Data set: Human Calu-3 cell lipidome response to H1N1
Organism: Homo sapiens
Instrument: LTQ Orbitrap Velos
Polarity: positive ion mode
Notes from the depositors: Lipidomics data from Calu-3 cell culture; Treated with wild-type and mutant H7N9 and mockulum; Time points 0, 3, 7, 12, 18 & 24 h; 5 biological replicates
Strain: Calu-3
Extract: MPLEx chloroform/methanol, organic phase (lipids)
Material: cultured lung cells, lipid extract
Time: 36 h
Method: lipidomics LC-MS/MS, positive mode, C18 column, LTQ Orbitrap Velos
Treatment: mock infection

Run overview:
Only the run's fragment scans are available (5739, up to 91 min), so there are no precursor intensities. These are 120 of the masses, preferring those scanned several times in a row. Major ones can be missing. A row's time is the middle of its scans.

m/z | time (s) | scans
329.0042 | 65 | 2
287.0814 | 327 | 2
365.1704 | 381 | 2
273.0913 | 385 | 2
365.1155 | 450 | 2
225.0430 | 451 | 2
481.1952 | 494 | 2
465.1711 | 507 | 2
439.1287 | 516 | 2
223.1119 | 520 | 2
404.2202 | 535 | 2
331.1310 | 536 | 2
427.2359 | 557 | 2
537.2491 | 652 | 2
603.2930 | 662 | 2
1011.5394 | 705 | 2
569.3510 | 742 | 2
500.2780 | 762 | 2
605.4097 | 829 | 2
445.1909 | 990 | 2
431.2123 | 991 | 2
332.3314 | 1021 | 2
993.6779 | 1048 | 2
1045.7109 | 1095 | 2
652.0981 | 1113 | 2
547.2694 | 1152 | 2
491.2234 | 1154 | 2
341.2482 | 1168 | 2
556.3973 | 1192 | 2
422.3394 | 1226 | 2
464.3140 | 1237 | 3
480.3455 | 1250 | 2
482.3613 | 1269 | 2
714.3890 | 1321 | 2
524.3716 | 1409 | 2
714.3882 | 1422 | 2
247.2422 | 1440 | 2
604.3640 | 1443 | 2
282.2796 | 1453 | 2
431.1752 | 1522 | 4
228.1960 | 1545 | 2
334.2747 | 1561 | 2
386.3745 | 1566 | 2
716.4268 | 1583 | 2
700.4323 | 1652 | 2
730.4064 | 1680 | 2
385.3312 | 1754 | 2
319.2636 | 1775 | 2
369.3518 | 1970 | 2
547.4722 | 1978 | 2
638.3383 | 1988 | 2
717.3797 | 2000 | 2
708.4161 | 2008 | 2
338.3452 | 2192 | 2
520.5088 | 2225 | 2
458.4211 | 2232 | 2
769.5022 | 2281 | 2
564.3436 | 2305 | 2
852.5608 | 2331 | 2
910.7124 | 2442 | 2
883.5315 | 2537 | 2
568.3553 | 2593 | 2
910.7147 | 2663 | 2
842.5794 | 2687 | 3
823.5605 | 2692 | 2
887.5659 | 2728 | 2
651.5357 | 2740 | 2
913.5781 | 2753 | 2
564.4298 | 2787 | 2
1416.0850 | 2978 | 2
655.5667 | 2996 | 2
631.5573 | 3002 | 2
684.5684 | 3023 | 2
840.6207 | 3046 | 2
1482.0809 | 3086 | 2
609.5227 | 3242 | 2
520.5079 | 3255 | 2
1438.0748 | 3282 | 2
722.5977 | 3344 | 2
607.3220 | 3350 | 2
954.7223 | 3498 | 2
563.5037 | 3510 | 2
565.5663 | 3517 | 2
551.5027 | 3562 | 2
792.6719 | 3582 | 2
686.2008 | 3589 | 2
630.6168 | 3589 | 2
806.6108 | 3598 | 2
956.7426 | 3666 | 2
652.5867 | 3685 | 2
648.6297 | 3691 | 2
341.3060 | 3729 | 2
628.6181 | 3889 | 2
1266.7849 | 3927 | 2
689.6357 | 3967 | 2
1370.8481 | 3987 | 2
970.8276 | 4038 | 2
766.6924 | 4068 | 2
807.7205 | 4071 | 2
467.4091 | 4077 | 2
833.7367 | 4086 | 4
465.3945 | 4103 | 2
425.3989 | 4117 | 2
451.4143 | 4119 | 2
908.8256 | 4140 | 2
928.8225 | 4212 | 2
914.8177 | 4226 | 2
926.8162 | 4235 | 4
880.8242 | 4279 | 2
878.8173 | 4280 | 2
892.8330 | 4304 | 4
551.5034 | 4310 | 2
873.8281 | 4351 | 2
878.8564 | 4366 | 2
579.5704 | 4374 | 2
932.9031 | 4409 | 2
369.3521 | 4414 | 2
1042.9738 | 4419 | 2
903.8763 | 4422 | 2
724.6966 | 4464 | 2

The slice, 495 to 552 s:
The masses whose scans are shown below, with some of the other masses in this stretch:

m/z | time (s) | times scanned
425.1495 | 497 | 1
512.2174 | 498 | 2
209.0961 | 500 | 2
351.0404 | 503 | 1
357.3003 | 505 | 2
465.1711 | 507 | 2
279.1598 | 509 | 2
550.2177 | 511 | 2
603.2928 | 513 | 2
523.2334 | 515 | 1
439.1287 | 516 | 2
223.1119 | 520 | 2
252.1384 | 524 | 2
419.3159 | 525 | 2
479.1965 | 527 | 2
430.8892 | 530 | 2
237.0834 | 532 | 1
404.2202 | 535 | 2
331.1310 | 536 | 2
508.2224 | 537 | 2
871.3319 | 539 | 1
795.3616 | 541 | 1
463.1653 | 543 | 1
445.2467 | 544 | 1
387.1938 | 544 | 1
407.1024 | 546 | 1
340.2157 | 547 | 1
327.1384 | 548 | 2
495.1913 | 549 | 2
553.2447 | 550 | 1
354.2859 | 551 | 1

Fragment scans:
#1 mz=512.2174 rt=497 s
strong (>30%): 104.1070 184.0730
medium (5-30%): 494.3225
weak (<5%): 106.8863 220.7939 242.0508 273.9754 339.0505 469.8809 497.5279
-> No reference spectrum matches. Candidate ion formulas, none certain: C21H40NO9P2+ 0.51. If C21H40NO9P2+: fragments: 184.0730 C5H15NO4P+, 104.1070 C5H14NO+.

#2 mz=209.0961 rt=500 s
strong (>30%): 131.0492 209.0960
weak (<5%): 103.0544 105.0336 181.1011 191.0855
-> Chalcone, C15H12O, [M+H]+, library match (level 2). SMILES c1ccccc1C=CC(=O)c1ccccc1.
Assigned peaks:
  103.0544 C8H7+
  105.0336 C7H5O+ benzoyl
  131.0492 C9H7O+ (loss of C6H6)
  181.1011 C14H13+ (loss of CO)
  191.0855 C15H11+ (loss of H2O)
  209.0960 precursor

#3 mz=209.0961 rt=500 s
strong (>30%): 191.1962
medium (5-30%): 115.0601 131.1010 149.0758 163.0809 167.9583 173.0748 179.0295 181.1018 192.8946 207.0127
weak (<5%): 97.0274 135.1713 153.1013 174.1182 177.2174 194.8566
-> Composition C15H13O+; not identified further. This scan alone may not settle the call. Much of the strong signal is not assigned to this ion.

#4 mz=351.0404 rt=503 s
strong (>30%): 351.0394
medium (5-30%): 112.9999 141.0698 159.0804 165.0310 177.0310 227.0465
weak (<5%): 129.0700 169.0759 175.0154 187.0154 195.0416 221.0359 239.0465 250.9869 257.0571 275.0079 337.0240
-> Probably not a sample metabolite as such: calcium adduct ion, CaC14H15O8+. Estimated probability 0.50.

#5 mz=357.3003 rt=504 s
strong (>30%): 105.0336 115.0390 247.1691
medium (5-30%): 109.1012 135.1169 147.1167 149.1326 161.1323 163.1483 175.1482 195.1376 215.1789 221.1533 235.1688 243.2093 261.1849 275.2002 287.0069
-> Best ion formula, uncertain: C21H41O4+. Estimated probability 0.70.
Assigned peaks:
  105.0336 C7H5O+
  109.1012 C8H13+
  115.0390 C5H7O3+
  135.1169 C10H15+
  147.1167 C11H15+
  149.1326 C11H17+
  161.1323 C12H17+
  163.1483 C12H19+
  175.1482 C13H19+
  195.1376 C12H19O2+

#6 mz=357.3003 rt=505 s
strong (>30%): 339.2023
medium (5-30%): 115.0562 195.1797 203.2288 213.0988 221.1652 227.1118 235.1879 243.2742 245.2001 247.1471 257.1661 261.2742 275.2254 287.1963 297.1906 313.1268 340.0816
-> Composition C21H41O4+; not identified further. This scan alone may not settle the call. Much of the strong signal is not assigned to this ion.

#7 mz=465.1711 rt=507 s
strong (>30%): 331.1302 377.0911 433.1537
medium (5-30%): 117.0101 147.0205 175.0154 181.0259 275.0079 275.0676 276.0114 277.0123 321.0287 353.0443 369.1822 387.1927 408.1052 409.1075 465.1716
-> Probably not a sample metabolite as such: calcium adduct ion, CaC15H34N2O10Na+. Estimated probability 0.52.

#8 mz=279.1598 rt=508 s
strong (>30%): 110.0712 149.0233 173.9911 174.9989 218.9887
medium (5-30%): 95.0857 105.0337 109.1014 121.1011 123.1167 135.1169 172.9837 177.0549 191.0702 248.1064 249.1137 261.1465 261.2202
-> Best ion formula, uncertain: C16H23O4+.

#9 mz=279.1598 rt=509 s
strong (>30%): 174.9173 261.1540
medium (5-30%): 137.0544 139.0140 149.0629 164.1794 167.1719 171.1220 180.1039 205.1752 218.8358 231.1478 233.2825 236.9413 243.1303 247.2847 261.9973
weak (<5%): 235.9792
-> Best ion formula, uncertain: C16H23O4+. This scan alone may not settle the call. Much of the strong signal is not assigned to this ion.

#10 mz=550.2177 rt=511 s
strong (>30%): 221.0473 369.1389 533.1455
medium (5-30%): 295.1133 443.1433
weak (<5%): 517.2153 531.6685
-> Likely siloxane background ion. This scan alone may not settle the call. Estimated probability 0.93.

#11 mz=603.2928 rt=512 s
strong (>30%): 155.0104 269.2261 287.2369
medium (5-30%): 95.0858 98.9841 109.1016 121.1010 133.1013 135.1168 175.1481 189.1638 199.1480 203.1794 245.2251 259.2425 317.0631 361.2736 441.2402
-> Best ion formula, uncertain: C29H48O11P+. Estimated probability 0.69.
Assigned peaks:
  95.0858 C7H11+
  98.9841 H4O4P+
  109.1016 C8H13+
  121.1010 C9H13+
  133.1013 C10H13+
  135.1168 C10H15+
  155.0104 C3H8O5P+
  175.1481 C13H19+
  189.1638 C14H21+
  199.1480 C15H19+
  203.1794 C15H23+
  259.2425 C19H31+
  269.2261 C20H29+
  287.2369 C20H31O+
  317.0631 C9H18O10P+
  361.2736 C23H37O3+
  441.2402 C23H38O6P+

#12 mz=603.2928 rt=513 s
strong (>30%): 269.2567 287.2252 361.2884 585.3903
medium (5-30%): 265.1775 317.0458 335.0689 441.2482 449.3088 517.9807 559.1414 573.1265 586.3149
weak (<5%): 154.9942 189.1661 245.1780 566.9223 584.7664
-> Best ion formula, uncertain: C29H48O11P+. This scan alone may not settle the call. Much of the strong signal is not assigned to this ion.

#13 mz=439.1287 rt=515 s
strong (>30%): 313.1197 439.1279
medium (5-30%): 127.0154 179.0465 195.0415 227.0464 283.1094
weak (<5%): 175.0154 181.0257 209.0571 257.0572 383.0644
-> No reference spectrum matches. Candidate ion formulas, none certain: C17H29O9P2+ 0.56; C22H25NaO6P+ 0.31. If right, neutral C17H28O9P2, [M+H]+. If C17H29O9P2+: assigned product ions: 313.1197 C15H22O5P+, 283.1094 C14H20O4P+, 257.0572 C11H14O5P+, 227.0464 C10H12O4P+, 195.0415 C6H12O5P+, 179.0465 C6H12O4P+, 127.0154 C2H8O4P+.

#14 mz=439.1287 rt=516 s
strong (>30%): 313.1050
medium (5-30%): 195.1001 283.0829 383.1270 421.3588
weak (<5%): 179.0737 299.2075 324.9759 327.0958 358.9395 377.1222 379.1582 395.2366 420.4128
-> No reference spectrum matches. Candidate ion formulas, none certain: C18H23N4O7S+ 0.24.

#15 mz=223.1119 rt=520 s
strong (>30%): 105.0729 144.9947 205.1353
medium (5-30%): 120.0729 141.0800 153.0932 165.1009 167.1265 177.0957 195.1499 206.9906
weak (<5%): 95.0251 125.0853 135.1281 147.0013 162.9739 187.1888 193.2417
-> Composition C16H15O+; not identified further. This scan alone may not settle the call. Much of the strong signal is not assigned to this ion.

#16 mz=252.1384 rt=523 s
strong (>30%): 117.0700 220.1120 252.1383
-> Composition C17H18NO+; not identified further. Estimated probability 1.00.
Assigned peaks:
  117.0700 C9H9+
  220.1120 C16H14N+ (loss of CH4O)
  252.1383 precursor

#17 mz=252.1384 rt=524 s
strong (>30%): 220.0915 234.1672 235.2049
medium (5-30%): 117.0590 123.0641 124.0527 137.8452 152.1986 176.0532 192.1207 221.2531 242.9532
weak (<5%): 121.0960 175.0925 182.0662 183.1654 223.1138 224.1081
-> Composition C17H18NO+; not identified further. This scan alone may not settle the call. Much of the strong signal is not assigned to this ion.

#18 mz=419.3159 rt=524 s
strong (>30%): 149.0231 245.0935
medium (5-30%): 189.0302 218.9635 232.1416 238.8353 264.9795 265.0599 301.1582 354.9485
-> Best ion formula, uncertain: C26H43O4+. This scan alone may not settle the call. Estimated probability 0.82.
Assigned peaks:
  149.0231 C8H5O3+

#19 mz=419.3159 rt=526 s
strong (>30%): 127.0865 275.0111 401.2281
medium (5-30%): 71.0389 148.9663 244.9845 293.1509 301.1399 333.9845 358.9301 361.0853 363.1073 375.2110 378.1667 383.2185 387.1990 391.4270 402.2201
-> Best ion formula, uncertain: C26H43O4+. This scan alone may not settle the call. Much of the strong signal is not assigned to this ion.

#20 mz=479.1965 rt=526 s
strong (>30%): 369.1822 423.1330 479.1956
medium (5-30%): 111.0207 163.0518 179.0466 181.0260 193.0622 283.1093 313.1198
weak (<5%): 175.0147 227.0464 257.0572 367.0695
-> Best ion formula, uncertain: C21H37O8P2+. Estimated probability 0.61.
Assigned peaks:
  111.0207 C2H8O3P+
  163.0518 C6H12O3P+
  179.0466 C6H12O4P+
  181.0260 C5H10O5P+
  193.0622 C7H14O4P+
  283.1093 C14H20O4P+
  313.1198 C15H22O5P+
  369.1822 C19H30O5P+
  423.1330 C17H29O8P2+ (loss of C4H8)
  479.1956 precursor

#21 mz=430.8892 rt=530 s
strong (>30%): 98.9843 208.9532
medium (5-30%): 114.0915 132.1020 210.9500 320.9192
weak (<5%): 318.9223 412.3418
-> Likely inorganic or metal-containing ion. Estimated probability 0.80.

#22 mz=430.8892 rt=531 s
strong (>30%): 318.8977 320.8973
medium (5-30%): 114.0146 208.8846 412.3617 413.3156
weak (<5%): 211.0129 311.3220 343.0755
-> Likely inorganic or metal-containing ion. This scan alone may not settle the call. Estimated probability 0.78.

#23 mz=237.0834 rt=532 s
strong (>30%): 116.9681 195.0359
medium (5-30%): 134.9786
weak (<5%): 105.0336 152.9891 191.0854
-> Likely inorganic or metal-containing ion. Estimated probability 0.93.

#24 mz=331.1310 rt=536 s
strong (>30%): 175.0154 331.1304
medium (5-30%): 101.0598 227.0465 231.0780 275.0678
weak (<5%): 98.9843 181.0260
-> Best ion formula, uncertain: C15H24O6P+. Estimated probability 0.50.
Candidates for C15H23O6P [M+H]+, with the chance of each:
  15% CCCCOP(=O)(OCC1(CO)COC1)Oc1ccccc1 (in silico)
  85% other
Assigned peaks:
  101.0598 C5H9O2+
  175.0154 C6H8O4P+
  227.0465 C10H12O4P+
  231.0780 C10H16O4P+
  275.0678 C11H16O6P+ (loss of C4H8)
  331.1304 precursor

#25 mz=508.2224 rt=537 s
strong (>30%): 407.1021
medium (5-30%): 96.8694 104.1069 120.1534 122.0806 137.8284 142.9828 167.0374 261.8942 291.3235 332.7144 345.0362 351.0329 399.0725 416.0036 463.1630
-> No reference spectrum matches. No confident formula. Precursor loses C2H7N to 463.1630. Low-mass fragments fit 122.0806 C4H12NO3+, 104.1069 C5H14NO+.

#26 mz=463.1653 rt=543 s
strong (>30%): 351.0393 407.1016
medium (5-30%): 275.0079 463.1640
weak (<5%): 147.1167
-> Best ion formula, uncertain: C20H33O8P2+. This scan alone may not settle the call. Estimated probability 0.73.
Candidates for C20H32O8P2 [M+H]+, with the chance of each:
  10% COP1(=O)OCC2(CO1)COP(=O)(Oc1ccc(C(C)(C)C)cc1C(C)(C)C)OC2 (in silico)
  90% other
Assigned peaks:
  275.0079 C6H13O8P2+
  351.0393 C12H17O8P2+
  407.1016 C16H25O8P2+ (loss of C4H8)
  463.1640 precursor

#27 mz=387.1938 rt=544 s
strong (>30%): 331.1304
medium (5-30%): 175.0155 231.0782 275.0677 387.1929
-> Best ion formula, uncertain: C21H27N2O5+. This scan alone may not settle the call.

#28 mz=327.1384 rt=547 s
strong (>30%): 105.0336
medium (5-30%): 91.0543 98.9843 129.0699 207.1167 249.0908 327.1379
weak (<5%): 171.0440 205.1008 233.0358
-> Composition C23H19O2+; not identified further. Estimated probability 0.97.
Assigned peaks:
  91.0543 C7H7+
  105.0336 C7H5O+
  129.0699 C10H9+
  207.1167 C16H15+
  249.0908 C17H13O2+ (loss of C6H6)
  327.1379 precursor

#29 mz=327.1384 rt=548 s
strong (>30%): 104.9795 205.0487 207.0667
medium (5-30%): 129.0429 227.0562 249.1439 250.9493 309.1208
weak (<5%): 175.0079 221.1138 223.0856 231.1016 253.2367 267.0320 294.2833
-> Composition C23H19O2+; not identified further. This scan alone may not settle the call. Much of the strong signal is not assigned to this ion.

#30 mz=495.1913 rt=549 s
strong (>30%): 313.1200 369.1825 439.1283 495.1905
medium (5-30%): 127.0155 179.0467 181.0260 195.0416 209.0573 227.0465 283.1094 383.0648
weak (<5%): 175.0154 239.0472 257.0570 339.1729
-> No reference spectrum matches. Candidate ion formulas, none certain: C21H37O9P2+ 0.83. If right, neutral C21H36O9P2, [M+H]+. If C21H37O9P2+: assigned product ions: 439.1283 C17H29O9P2+, 383.0648 C13H21O9P2+, 369.1825 C19H30O5P+, 313.1200 C15H22O5P+, 283.1094 C14H20O4P+, 227.0465 C10H12O4P+, 209.0573 C7H14O5P+, 195.0416 C6H12O5P+, 181.0260 C5H10O5P+, 179.0467 C6H12O4P+, 127.0155 C2H8O4P+. Precursor loses C4H8 to 439.1283.

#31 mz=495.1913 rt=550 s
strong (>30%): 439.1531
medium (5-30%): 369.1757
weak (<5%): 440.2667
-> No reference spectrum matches. Candidate ion formulas, none certain: C22H31N4O7S+ 0.08.

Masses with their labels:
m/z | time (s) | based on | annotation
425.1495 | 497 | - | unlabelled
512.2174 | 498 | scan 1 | unlabelled
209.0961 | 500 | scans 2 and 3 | putatively Chalcone, C15H12O [M+H]+
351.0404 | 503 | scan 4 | probably a calcium adduct ion
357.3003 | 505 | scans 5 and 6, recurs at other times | tentatively C21H41O4+ (perhaps background, or a peak's tail)
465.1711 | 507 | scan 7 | probably a calcium adduct ion
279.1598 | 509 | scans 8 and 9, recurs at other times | tentatively C16H23O4+ (perhaps background, or a peak's tail)
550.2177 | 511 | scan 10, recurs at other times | probably a siloxane background ion (perhaps background, or a peak's tail)
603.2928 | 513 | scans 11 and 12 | tentatively C29H48O11P+
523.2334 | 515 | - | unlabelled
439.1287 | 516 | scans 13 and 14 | unlabelled
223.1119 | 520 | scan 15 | probably C16H15O+ (the spectrum may be mixed)
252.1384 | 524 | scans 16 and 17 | C17H18NO+
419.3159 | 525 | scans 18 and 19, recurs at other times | tentatively C26H43O4+ (perhaps background, or a peak's tail)
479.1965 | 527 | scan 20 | tentatively C21H37O8P2+
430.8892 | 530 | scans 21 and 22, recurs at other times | probably an inorganic or metal-containing ion (perhaps background, or a peak's tail)
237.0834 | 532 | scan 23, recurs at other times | probably an inorganic or metal-containing ion (perhaps background, or a peak's tail)
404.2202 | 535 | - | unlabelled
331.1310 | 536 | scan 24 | tentatively C15H24O6P+
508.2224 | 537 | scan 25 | unlabelled
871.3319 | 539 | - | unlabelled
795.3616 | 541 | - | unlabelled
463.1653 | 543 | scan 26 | tentatively C20H33O8P2+
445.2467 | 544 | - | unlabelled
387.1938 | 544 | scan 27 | tentatively C21H27N2O5+
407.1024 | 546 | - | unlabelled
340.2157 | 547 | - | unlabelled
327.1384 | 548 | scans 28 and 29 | C23H19O2+
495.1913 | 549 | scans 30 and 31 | unlabelled
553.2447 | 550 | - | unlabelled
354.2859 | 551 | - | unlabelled